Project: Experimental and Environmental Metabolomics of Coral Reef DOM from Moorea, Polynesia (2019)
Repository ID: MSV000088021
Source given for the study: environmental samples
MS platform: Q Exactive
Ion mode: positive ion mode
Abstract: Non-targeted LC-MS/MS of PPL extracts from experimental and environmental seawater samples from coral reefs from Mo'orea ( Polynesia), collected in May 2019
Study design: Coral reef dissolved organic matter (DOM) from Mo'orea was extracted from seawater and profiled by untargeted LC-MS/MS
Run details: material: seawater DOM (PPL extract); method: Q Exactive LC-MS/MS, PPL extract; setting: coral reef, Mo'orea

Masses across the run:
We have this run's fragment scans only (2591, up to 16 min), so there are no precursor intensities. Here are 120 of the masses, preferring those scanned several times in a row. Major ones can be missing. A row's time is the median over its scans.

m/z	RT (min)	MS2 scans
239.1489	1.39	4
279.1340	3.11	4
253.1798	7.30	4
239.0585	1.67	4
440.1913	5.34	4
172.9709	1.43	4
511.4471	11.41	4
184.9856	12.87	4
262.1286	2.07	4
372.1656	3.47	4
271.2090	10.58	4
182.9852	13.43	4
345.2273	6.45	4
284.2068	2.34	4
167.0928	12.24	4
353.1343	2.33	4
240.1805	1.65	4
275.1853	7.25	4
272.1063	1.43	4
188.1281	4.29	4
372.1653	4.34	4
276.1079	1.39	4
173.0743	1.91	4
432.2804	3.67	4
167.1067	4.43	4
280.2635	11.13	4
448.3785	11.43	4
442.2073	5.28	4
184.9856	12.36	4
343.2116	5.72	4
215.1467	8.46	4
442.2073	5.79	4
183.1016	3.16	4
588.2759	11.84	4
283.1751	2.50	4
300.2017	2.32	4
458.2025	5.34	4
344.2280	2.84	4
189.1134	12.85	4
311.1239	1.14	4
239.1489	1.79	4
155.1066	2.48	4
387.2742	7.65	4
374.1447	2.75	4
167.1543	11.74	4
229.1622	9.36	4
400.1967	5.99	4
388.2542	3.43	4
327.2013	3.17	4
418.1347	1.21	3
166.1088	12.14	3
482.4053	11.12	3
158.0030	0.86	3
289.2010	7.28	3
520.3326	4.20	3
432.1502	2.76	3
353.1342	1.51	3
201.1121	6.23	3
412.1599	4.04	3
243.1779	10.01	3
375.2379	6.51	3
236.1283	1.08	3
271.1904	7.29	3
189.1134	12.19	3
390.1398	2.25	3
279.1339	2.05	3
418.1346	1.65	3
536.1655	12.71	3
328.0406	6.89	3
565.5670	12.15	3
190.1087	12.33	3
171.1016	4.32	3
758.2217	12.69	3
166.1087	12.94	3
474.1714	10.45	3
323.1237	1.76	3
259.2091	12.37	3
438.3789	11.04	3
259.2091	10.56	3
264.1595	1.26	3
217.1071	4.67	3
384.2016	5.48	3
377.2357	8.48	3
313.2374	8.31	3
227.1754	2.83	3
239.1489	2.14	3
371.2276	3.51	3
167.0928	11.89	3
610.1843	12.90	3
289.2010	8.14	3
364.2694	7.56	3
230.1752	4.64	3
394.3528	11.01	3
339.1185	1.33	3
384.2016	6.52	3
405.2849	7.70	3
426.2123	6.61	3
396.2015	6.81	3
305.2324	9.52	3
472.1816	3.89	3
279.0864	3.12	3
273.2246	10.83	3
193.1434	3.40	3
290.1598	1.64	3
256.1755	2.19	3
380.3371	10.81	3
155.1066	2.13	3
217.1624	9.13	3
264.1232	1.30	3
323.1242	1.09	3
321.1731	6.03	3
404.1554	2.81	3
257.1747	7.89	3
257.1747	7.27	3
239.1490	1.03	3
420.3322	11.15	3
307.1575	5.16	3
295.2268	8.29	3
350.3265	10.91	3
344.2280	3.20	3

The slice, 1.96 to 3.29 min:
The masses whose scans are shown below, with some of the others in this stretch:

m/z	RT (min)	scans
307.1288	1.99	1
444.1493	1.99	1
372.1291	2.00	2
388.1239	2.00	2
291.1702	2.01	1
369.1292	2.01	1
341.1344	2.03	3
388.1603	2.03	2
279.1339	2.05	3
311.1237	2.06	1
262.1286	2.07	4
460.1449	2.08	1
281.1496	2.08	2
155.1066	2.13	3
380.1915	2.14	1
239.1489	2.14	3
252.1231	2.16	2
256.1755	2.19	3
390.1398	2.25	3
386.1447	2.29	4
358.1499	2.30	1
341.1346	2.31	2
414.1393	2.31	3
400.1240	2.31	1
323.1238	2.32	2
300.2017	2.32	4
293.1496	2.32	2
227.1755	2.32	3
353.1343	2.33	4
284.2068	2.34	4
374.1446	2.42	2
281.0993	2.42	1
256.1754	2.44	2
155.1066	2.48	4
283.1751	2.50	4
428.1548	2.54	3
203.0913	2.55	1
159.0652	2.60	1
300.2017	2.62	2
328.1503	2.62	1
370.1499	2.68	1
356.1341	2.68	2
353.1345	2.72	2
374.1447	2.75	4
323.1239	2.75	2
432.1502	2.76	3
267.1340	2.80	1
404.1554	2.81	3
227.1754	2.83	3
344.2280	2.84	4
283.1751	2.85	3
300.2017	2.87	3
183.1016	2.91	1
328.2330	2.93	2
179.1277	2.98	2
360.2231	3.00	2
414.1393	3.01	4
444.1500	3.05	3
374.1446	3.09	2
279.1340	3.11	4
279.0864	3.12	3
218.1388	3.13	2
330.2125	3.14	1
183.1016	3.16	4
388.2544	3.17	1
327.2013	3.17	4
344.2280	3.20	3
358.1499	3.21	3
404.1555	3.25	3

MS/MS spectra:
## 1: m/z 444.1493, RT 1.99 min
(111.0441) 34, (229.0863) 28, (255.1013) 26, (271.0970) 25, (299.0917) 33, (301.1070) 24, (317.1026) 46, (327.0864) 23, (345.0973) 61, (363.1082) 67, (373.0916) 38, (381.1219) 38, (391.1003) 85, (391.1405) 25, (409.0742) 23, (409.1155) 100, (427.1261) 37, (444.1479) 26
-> Ion C19H26NO11+, likely [M+NH4]+ of C19H22O11; structure open. Estimated probability 0.97.
Fragment ions:
- m/z 111.0441 C6H7O2+
- m/z 229.0863 C14H13O3+
- m/z 255.1013 C16H15O3+
- m/z 271.0970 C16H15O4+
- m/z 299.0917 C17H15O5+
- m/z 301.1070 C17H17O5+
- m/z 317.1026 C17H17O6+
- m/z 327.0864 C18H15O6+
- m/z 345.0973 C18H17O7+
- m/z 363.1082 C18H19O8+
- m/z 373.0916 C19H17O8+
- m/z 444.1479 C19H26NO11+ (precursor)

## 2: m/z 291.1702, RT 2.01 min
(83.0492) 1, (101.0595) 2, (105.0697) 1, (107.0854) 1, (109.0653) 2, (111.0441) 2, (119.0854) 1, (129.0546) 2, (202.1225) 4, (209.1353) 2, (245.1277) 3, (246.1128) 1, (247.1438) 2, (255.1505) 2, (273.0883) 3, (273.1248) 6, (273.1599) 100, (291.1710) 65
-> [M+H]+ of C16H22N2O3; a weak lead is Procaterol, CCC(NC(C)C)C(O)c1ccc(O)c2nc(O)ccc12 or something close to it. Estimated probability 0.61.
Possible structures for C16H22N2O3 [M+H]+ (probability):
- Procaterol, CCC(NC(C)C)C(O)c1ccc(O)c2nc(O)ccc12, p=38%
- CC1CC23NC4CCN2C(=O)CCC32C(CC(=O)C42)C1O (in silico), p=3%
- none of these, p=59%
Fragment ions:
- m/z 273.1599 C16H21N2O2+ loss of H2O
- m/z 291.1710 C16H23N2O3+ (precursor)

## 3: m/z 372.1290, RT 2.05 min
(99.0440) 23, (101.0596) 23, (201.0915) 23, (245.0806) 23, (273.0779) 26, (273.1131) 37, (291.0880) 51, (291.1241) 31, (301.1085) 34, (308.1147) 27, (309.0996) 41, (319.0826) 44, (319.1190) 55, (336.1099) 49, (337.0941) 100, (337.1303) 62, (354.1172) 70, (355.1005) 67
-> The ion is C16H22NO9+. This scan alone may not settle the call.

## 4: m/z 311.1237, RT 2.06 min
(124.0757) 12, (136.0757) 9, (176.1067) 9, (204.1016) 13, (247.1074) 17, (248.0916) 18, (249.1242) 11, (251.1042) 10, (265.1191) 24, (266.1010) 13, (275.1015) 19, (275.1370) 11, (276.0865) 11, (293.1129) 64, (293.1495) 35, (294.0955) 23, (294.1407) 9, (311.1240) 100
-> Ion C14H19N2O6+, likely [M+H]+ of C14H18N2O6; structure open. Estimated probability 0.86.
Fragment ions:
- m/z 124.0757 C7H10NO+
- m/z 136.0757 C8H10NO+
- m/z 176.1067 C11H14NO+
- m/z 204.1016 C12H14NO2+
- m/z 247.1074 C13H15N2O3+ loss of CH2O2 + H2O
- m/z 248.0916 C13H14NO4+ loss of CH5NO2
- m/z 249.1242 C13H17N2O3+ loss of CH2O3
- m/z 265.1191 C13H17N2O4+ loss of CH2O2
- m/z 276.0865 C14H14NO5+ loss of H2O + NH3
- m/z 293.1129 C14H17N2O5+ loss of H2O
- m/z 311.1240 C14H19N2O6+ (precursor)

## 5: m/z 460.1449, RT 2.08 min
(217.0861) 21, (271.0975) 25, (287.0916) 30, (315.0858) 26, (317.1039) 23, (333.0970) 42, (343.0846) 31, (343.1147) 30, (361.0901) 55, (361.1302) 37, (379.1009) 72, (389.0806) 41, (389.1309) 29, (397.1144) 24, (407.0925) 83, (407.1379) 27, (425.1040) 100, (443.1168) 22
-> The ion is C19H26NO12+. This scan alone may not settle the call.

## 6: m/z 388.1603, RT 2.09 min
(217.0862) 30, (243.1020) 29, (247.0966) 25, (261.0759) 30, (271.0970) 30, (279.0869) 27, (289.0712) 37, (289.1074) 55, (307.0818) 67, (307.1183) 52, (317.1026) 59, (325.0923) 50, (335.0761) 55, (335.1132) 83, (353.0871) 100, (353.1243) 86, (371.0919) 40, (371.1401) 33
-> Ion C17H26NO9+, likely [M+NH4]+ of C17H22O9; structure open. Estimated probability 0.98.
Fragment ions:
- m/z 243.1020 C15H15O3+
- m/z 247.0966 C14H15O4+
- m/z 261.0759 C14H13O5+
- m/z 271.0970 C16H15O4+
- m/z 279.0869 C14H15O6+
- m/z 289.0712 C15H13O6+
- m/z 289.1074 C16H17O5+
- m/z 307.0818 C15H15O7+
- m/z 307.1183 C16H19O6+
- m/z 317.1026 C17H17O6+
- m/z 325.0923 C15H17O8+
- m/z 335.1132 C17H19O7+ loss of 2 H2O + NH3
- m/z 353.1243 C17H21O8+ loss of H2O + NH3

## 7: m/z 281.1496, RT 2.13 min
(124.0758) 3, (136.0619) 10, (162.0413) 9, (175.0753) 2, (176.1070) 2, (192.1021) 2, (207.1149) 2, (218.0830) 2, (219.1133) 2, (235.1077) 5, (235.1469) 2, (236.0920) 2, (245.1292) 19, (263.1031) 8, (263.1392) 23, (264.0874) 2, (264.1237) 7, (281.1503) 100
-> Ion formula probably C14H21N2O4+. Estimated probability 0.57.
Fragment ions:
- m/z 124.0758 C7H10NO+
- m/z 175.0753 C11H11O2+
- m/z 176.1070 C11H14NO+
- m/z 192.1021 C11H14NO2+ loss of C3H7NO2
- m/z 219.1133 C12H15N2O2+ loss of C2H6O2
- m/z 235.1077 C12H15N2O3+ loss of C2H6O
- m/z 236.0920 C12H14NO4+ loss of C2H7N
- m/z 245.1292 C14H17N2O2+ loss of 2 H2O
- m/z 263.1392 C14H19N2O3+ loss of H2O
- m/z 264.1237 C14H18NO4+ loss of NH3
- m/z 281.1503 C14H21N2O4+ (precursor)

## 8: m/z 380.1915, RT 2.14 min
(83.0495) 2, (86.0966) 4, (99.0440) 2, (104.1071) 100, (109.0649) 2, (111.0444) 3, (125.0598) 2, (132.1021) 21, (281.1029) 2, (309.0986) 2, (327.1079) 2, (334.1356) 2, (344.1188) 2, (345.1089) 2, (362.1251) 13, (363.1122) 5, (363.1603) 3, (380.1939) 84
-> Ion formula probably C16H30NO9+. Estimated probability 0.53.
Possible structures for C16H29NO9 [M+H]+ (probability):
- CC(C(=O)O)=C(O)C(O)OC1CC(O)C(OCCCCCN)OC1CO, p=13%
- none of these, p=87%
Fragment ions:
- m/z 104.1071 C5H14NO+
- m/z 132.1021 C6H14NO2+
- m/z 380.1939 C16H30NO9+ (precursor)

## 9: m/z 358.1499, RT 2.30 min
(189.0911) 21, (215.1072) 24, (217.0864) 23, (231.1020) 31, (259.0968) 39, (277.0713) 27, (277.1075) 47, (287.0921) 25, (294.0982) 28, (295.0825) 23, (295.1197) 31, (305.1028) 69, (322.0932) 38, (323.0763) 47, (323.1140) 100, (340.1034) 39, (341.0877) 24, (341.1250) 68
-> The ion is C16H24NO8+. Estimated probability 1.00.
Fragment ions:
- m/z 189.0911 C12H13O2+
- m/z 215.1072 C14H15O2+
- m/z 217.0864 C13H13O3+
- m/z 231.1020 C14H15O3+
- m/z 259.0968 C15H15O4+
- m/z 277.0713 C14H13O6+
- m/z 277.1075 C15H17O5+
- m/z 287.0921 C16H15O5+
- m/z 294.0982 C14H16NO6+
- m/z 305.1028 C16H17O6+ loss of 2 H2O + NH3

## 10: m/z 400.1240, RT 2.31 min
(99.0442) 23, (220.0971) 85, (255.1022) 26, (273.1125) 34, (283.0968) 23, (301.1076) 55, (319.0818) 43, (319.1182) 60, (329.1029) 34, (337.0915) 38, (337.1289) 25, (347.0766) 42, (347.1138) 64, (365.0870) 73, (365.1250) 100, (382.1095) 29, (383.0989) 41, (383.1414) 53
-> Ion formula probably C17H22NO10+. Estimated probability 0.85.
Fragment ions:
- m/z 99.0442 C5H7O2+
- m/z 220.0971 C12H14NO3+
- m/z 255.1022 C16H15O3+
- m/z 273.1125 C16H17O4+
- m/z 319.0818 C16H15O7+
- m/z 337.0915 C16H17O8+ loss of CH5NO2
- m/z 347.0766 C17H15O8+ loss of 2 H2O + NH3
- m/z 365.0870 C17H17O9+ loss of H2O + NH3

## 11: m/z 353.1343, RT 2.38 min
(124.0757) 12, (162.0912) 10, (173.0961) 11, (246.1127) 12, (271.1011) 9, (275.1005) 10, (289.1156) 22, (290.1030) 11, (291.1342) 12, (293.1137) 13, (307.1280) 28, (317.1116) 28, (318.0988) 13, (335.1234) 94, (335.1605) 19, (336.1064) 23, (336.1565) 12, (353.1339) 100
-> Ion formula probably C16H21N2O7+. Estimated probability 0.60.
Fragment ions:
- m/z 124.0757 C7H10NO+
- m/z 162.0912 C10H12NO+
- m/z 173.0961 C12H13O+
- m/z 246.1127 C14H16NO3+
- m/z 275.1005 C11H17NO7+•
- m/z 289.1156 C12H19NO7+•
- m/z 290.1030 C15H16NO5+ loss of CH5NO2
- m/z 291.1342 C15H19N2O4+ loss of CH2O3
- m/z 293.1137 C14H17N2O5+ loss of C2H4O2
- m/z 307.1280 C15H19N2O5+ loss of CH2O2
- m/z 335.1234 C16H19N2O6+ loss of H2O
- m/z 353.1339 C16H21N2O7+ (precursor)

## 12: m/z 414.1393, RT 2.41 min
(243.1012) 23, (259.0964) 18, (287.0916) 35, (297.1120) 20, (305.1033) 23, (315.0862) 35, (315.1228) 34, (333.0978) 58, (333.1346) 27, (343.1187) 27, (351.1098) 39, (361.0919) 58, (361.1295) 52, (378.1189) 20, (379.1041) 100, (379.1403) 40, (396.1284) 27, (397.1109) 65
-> The ion is C18H24NO10+. Estimated probability 0.96.
Fragment ions:
- m/z 243.1012 C15H15O3+
- m/z 259.0964 C15H15O4+
- m/z 287.0916 C16H15O5+
- m/z 315.0862 C17H15O6+
- m/z 333.0978 C17H17O7+
- m/z 361.0919 C18H17O8+ loss of 2 H2O + NH3
- m/z 378.1189 C18H20NO8+ loss of 2 H2O
- m/z 396.1284 C18H22NO9+ loss of H2O

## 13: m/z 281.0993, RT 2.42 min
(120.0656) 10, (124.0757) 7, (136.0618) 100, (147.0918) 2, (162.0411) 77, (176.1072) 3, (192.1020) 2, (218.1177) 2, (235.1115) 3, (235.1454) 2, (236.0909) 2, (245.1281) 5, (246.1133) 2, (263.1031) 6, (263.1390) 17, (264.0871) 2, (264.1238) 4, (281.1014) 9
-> [M+H]+ of C10H12N6O4; best candidate, uncertain: 3-hydroxy-2-(7H-purin-6-ylcarbamoylamino)butanoic acid, CC(O)C(NC(=O)Nc1ncnc2nc[nH]c12)C(=O)O. Estimated probability 0.63.
Possible structures for C10H12N6O4 [M+H]+ (probability):
- 3-hydroxy-2-(7H-purin-6-ylcarbamoylamino)butanoic acid, CC(O)C(NC(=O)Nc1ncnc2nc[nH]c12)C(=O)O, p=63%
- none of these, p=37%
Fragment ions:
- m/z 120.0656 C4H10NO3+
- m/z 124.0757 C7H10NO+
- m/z 136.0618 C5H6N5+
- m/z 162.0411 C6H4N5O+
- m/z 281.1014 C10H13N6O4+ (precursor)

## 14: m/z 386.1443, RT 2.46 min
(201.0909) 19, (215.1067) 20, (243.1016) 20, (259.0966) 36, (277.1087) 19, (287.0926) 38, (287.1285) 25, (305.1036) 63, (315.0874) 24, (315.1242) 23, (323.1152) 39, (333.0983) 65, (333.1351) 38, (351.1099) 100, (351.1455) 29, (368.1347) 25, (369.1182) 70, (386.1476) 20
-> The ion is C17H24NO9+.

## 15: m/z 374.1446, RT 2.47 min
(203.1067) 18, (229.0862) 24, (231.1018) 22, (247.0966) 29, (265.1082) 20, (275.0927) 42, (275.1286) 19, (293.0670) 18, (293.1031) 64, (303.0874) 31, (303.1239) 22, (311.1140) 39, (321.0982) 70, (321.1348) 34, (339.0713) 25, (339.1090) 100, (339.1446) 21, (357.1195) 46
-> Ion C16H24NO9+, likely [M+NH4]+ of C16H20O9; structure open.

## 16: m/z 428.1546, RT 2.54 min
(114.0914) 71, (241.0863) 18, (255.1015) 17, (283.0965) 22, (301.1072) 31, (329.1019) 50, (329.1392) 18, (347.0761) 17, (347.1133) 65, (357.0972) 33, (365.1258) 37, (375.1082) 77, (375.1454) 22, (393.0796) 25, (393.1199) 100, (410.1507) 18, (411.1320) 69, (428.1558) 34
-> The ion is C19H26NO10+. Estimated probability 0.99.
Fragment ions:
- m/z 255.1015 C16H15O3+
- m/z 283.0965 C17H15O4+
- m/z 301.1072 C17H17O5+
- m/z 329.1019 C18H17O6+
- m/z 347.0761 C17H15O8+
- m/z 347.1133 C18H19O7+
- m/z 357.0972 C19H17O7+
- m/z 375.1082 C19H19O8+ loss of 2 H2O + NH3
- m/z 428.1558 C19H26NO10+ (precursor)

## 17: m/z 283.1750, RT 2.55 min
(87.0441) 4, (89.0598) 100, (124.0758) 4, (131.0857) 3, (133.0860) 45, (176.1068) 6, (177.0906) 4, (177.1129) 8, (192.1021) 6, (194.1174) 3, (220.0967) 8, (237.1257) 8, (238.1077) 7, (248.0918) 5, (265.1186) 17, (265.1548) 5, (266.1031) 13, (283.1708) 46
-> [M+H]+ of C12H26O7; best candidate, uncertain: Hexaethylene glycol, OCCOCCOCCOCCOCCOCCO. This scan alone may not settle the call. Estimated probability 0.52.
Possible structures for C12H26O7 [M+H]+ (probability):
- Hexaethylene glycol, OCCOCCOCCOCCOCCOCCO, p=52%
- COC(COCCOCCOCCOCCO)OC, p=3%
- none of these, p=45%
Fragment ions:
- m/z 89.0598 C4H9O2+
- m/z 133.0860 C6H13O3+
- m/z 177.1129 C8H17O4+

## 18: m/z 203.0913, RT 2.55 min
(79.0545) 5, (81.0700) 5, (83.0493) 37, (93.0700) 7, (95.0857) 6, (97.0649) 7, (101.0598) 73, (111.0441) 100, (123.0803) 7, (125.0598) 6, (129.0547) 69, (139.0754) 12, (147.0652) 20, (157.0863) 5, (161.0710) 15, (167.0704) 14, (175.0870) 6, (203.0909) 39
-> The ion is C9H15O5+. Estimated probability 1.00.
Fragment ions:
- m/z 79.0545 C6H7+
- m/z 81.0700 C6H9+
- m/z 83.0493 C5H7O+
- m/z 93.0700 C7H9+
- m/z 95.0857 C7H11+
- m/z 97.0649 C6H9O+
- m/z 101.0598 C5H9O2+
- m/z 111.0441 C6H7O2+ loss of C3H8O3
- m/z 123.0803 C8H11O+ loss of CH4O4
- m/z 125.0598 C7H9O2+ loss of C2H6O3
- m/z 129.0547 C6H9O3+ loss of C3H6O2
- m/z 139.0754 C8H11O2+ loss of CH2O2 + H2O
- m/z 147.0652 C6H11O4+ loss of C3H4O
- m/z 157.0863 C8H13O3+ loss of CH2O2
- m/z 167.0704 C9H11O3+ loss of 2 H2O
- m/z 203.0909 C9H15O5+ (precursor)

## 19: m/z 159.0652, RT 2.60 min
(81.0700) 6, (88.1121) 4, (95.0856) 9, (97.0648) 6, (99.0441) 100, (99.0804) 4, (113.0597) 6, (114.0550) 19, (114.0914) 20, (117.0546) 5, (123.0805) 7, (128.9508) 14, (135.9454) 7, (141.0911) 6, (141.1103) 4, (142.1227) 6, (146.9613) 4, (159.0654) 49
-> Ion formula probably C7H11O4+. Estimated probability 0.51.
Fragment ions:
- m/z 81.0700 C6H9+ loss of CH2O4
- m/z 97.0648 C6H9O+ loss of CH2O3
- m/z 99.0441 C5H7O2+ loss of C2H4O2
- m/z 113.0597 C6H9O2+ loss of CH2O2
- m/z 117.0546 C5H9O3+ loss of C2H2O
- m/z 159.0654 C7H11O4+ (precursor)

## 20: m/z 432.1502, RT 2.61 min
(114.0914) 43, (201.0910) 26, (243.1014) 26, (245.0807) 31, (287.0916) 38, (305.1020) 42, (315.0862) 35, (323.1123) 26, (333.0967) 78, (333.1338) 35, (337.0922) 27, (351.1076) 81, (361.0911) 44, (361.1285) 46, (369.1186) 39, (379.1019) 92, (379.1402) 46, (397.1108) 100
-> The ion is C18H26NO11+. Estimated probability 0.95.
Fragment ions:
- m/z 201.0910 C13H13O2+
- m/z 243.1014 C15H15O3+
- m/z 287.0916 C16H15O5+
- m/z 305.1020 C16H17O6+
- m/z 315.0862 C17H15O6+
- m/z 323.1123 C16H19O7+
- m/z 333.0967 C17H17O7+
- m/z 337.0922 C16H17O8+
- m/z 351.1076 C17H19O8+
- m/z 361.0911 C18H17O8+
- m/z 369.1186 C17H21O9+ loss of CH5NO2
- m/z 379.1019 C18H19O9+ loss of 2 H2O + NH3

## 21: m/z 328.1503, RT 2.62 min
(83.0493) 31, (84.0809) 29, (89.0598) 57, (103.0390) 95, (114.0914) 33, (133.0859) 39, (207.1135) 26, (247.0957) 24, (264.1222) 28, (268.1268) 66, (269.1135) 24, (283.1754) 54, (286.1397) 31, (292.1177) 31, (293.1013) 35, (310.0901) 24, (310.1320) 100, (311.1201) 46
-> Neutral losses: C2H2O to 286.1397. By mass alone: 133.0859 C6H13O3+, 114.0914 C6H12NO+, 103.0390 C4H7O3+, 89.0598 C4H9O2+, 84.0809 C5H10N+, 83.0493 C5H7O+. Formula: undetermined. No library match.

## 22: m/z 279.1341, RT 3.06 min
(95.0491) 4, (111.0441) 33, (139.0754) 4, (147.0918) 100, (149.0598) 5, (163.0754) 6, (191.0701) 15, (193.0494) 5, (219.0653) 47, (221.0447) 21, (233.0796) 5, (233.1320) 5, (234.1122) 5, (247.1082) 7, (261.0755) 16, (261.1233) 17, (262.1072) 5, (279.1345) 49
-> [M+H]+ of C14H18N2O4; best candidate, uncertain: alpha-ribazole, Cc1cc2ncn(C3OC(CO)C(O)C3O)c2cc1C. Estimated probability 0.66.
Possible structures for C14H18N2O4 [M+H]+ (probability):
- alpha-ribazole, Cc1cc2ncn(C3OC(CO)C(O)C3O)c2cc1C, p=66%
- none of these, p=34%
Fragment ions:
- m/z 95.0491 C6H7O+
- m/z 111.0441 C6H7O2+
- m/z 147.0918 C9H11N2+
- m/z 149.0598 C9H9O2+
- m/z 163.0754 C10H11O2+
- m/z 191.0701 C11H11O3+ loss of C3H8N2O
- m/z 193.0494 C10H9O4+ loss of C4H10N2
- m/z 219.0653 C12H11O4+ loss of C2H8N2
- m/z 234.1122 C13H16NO3+ loss of CH3NO
- m/z 247.1082 C13H15N2O3+ loss of CH4O
- m/z 261.1233 C14H17N2O3+ loss of H2O
- m/z 262.1072 C14H16NO4+ loss of NH3
- m/z 279.1345 C14H19N2O4+ (precursor)

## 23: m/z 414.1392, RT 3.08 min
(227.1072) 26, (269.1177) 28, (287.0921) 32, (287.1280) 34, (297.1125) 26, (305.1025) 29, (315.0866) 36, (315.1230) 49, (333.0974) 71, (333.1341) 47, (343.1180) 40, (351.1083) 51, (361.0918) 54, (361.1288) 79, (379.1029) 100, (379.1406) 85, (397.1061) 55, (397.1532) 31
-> Ion C18H24NO10+, likely [M+NH4]+ of C18H20O10; structure open. Estimated probability 0.89.
Fragment ions:
- m/z 227.1072 C15H15O2+
- m/z 269.1177 C17H17O3+
- m/z 287.0921 C16H15O5+
- m/z 287.1280 C17H19O4+
- m/z 305.1025 C16H17O6+
- m/z 315.0866 C17H15O6+
- m/z 333.0974 C17H17O7+
- m/z 351.1083 C17H19O8+ loss of CH5NO2
- m/z 361.0918 C18H17O8+ loss of 2 H2O + NH3
- m/z 379.1029 C18H19O9+ loss of H2O + NH3

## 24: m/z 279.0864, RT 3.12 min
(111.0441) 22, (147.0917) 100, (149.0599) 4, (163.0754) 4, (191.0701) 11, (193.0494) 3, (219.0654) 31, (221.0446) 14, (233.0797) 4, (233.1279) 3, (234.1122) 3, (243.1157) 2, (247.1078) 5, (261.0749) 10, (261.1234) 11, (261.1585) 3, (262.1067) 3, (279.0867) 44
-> Ion formula probably C14H15O6+.

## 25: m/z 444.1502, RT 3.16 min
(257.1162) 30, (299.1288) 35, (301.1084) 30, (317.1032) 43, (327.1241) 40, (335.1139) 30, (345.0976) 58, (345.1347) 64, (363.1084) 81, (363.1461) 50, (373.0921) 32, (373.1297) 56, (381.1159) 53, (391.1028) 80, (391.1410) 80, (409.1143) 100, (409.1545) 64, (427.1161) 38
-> Ion C19H26NO11+, likely [M+NH4]+ of C19H22O11; structure open.

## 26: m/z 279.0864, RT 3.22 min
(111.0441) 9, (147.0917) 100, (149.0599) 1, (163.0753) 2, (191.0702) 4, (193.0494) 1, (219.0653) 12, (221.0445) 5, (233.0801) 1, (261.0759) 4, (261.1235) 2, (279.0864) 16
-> The ion is C14H15O6+. This scan alone may not settle the call. Some main peaks are unassigned, so the spectrum may be mixed.

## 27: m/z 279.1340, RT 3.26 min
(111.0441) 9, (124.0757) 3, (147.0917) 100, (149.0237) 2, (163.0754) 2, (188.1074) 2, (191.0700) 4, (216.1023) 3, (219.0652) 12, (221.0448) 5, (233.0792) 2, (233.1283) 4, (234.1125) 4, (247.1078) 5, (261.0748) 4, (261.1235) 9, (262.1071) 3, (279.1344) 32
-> [M+H]+ of C14H18N2O4; best candidate, uncertain: alpha-ribazole, Cc1cc2ncn(C3OC(CO)C(O)C3O)c2cc1C. Estimated probability 0.67.
Possible structures for C14H18N2O4 [M+H]+ (probability):
- alpha-ribazole, Cc1cc2ncn(C3OC(CO)C(O)C3O)c2cc1C, p=67%
- none of these, p=33%
Fragment ions:
- m/z 111.0441 C6H7O2+
- m/z 147.0917 C9H11N2+
- m/z 191.0700 C11H11O3+ loss of C3H8N2O
- m/z 219.0652 C12H11O4+ loss of C2H8N2
- m/z 233.1283 C13H17N2O2+ loss of CH2O2
- m/z 234.1125 C13H16NO3+ loss of CH3NO
- m/z 247.1078 C13H15N2O3+ loss of CH4O
- m/z 261.1235 C14H17N2O3+ loss of H2O
- m/z 279.1344 C14H19N2O4+ (precursor)

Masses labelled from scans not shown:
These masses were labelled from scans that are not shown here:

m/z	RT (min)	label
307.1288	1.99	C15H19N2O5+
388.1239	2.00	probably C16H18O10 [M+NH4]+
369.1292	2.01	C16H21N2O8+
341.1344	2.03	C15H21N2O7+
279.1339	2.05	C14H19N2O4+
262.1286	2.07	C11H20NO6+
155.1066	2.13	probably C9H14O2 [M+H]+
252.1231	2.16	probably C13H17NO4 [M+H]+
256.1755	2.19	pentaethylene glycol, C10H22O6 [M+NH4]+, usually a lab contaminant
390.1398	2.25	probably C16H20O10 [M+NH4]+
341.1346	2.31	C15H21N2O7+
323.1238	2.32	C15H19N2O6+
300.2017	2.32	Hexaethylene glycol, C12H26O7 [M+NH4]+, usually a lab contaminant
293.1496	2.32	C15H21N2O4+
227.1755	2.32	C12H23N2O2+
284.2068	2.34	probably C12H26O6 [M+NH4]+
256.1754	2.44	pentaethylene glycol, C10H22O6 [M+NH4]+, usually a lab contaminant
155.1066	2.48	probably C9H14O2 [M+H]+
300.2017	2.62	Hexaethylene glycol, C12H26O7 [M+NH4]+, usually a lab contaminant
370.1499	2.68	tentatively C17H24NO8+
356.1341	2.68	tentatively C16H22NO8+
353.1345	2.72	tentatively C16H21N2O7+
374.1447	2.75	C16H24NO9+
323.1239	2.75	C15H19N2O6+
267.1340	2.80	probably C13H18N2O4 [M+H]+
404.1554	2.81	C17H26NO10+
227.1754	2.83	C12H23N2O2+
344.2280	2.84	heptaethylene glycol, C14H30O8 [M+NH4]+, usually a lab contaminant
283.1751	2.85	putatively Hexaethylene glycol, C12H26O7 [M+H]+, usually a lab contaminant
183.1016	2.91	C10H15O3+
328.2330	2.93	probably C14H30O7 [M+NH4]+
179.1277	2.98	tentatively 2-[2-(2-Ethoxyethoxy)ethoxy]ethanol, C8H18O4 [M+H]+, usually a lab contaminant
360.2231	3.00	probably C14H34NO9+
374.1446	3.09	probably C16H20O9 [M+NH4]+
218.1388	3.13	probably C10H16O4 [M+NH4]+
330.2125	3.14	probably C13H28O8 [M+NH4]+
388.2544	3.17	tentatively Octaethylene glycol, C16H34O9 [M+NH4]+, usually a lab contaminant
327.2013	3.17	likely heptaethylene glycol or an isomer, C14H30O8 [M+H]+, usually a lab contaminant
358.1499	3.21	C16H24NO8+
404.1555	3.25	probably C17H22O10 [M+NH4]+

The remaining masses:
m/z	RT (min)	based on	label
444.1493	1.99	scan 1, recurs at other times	probably C19H22O11 [M+NH4]+ (perhaps background, or a peak's tail)
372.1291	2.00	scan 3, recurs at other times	probably C16H22NO9+ (perhaps background, or a peak's tail)
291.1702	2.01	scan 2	tentatively Procaterol or an isomer, C16H22N2O3 [M+H]+
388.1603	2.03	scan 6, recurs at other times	probably C17H22O9 [M+NH4]+ (perhaps background, or a peak's tail)
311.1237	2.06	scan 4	probably C14H18N2O6 [M+H]+
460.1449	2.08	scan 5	probably C19H26NO12+
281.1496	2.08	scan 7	tentatively C14H21N2O4+
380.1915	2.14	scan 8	tentatively C16H30NO9+
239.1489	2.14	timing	probably [M+H]+ of the molecule that gives 256.1755 (pentaethylene glycol), usually a lab contaminant
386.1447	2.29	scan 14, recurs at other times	probably C17H24NO9+ (perhaps background, or a peak's tail)
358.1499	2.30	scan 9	C16H24NO8+
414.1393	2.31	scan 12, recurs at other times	C18H24NO10+ (perhaps background, or a peak's tail)
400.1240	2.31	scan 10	tentatively C17H22NO10+
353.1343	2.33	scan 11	tentatively C16H21N2O7+
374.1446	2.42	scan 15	probably C16H20O9 [M+NH4]+
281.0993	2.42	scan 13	tentatively 3-hydroxy-2-(7H-purin-6-ylcarbamoylamino)butanoic acid, C10H12N6O4 [M+H]+
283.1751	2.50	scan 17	tentatively Hexaethylene glycol, C12H26O7 [M+H]+, usually a lab contaminant
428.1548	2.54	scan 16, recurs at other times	C19H26NO10+ (perhaps background, or a peak's tail)
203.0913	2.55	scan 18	C9H15O5+
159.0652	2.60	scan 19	tentatively C7H11O4+
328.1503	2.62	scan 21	unknown
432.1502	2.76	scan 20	C18H26NO11+
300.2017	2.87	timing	probably [M+NH4]+ of the molecule that gives 283.1751 (putatively Hexaethylene glycol), usually a lab contaminant
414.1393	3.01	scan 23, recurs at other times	probably C18H20O10 [M+NH4]+ (perhaps background, or a peak's tail)
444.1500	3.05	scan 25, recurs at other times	probably C19H22O11 [M+NH4]+ (perhaps background, or a peak's tail)
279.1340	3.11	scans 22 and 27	tentatively alpha-ribazole, C14H18N2O4 [M+H]+
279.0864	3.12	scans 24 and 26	tentatively C14H15O6+
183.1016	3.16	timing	probably [M+H-H2O]+ of the molecule that gives 218.1388 (C10H16O4)
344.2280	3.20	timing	probably [M+NH4]+ of the molecule that gives 327.2013 (likely heptaethylene glycol or an isomer), usually a lab contaminant

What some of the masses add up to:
- At 2.19 min, 2 masses probably come from one molecule, pentaethylene glycol (C10H22O6), usually a lab contaminant: 256.1755 [M+NH4]+ and 239.1489 [M+H]+.
- At 2.85 min, 2 masses probably come from one molecule, putatively Hexaethylene glycol (C12H26O7), usually a lab contaminant: 283.1751 [M+H]+ and 300.2017 [M+NH4]+.
- At 3.13 min, 2 masses probably come from one molecule, C10H16O4: 218.1388 [M+NH4]+ and 183.1016 [M+H-H2O]+.
- At 3.17 min, 2 masses probably come from one molecule, likely heptaethylene glycol or an isomer (C14H30O8), usually a lab contaminant: 327.2013 [M+H]+ and 344.2280 [M+NH4]+.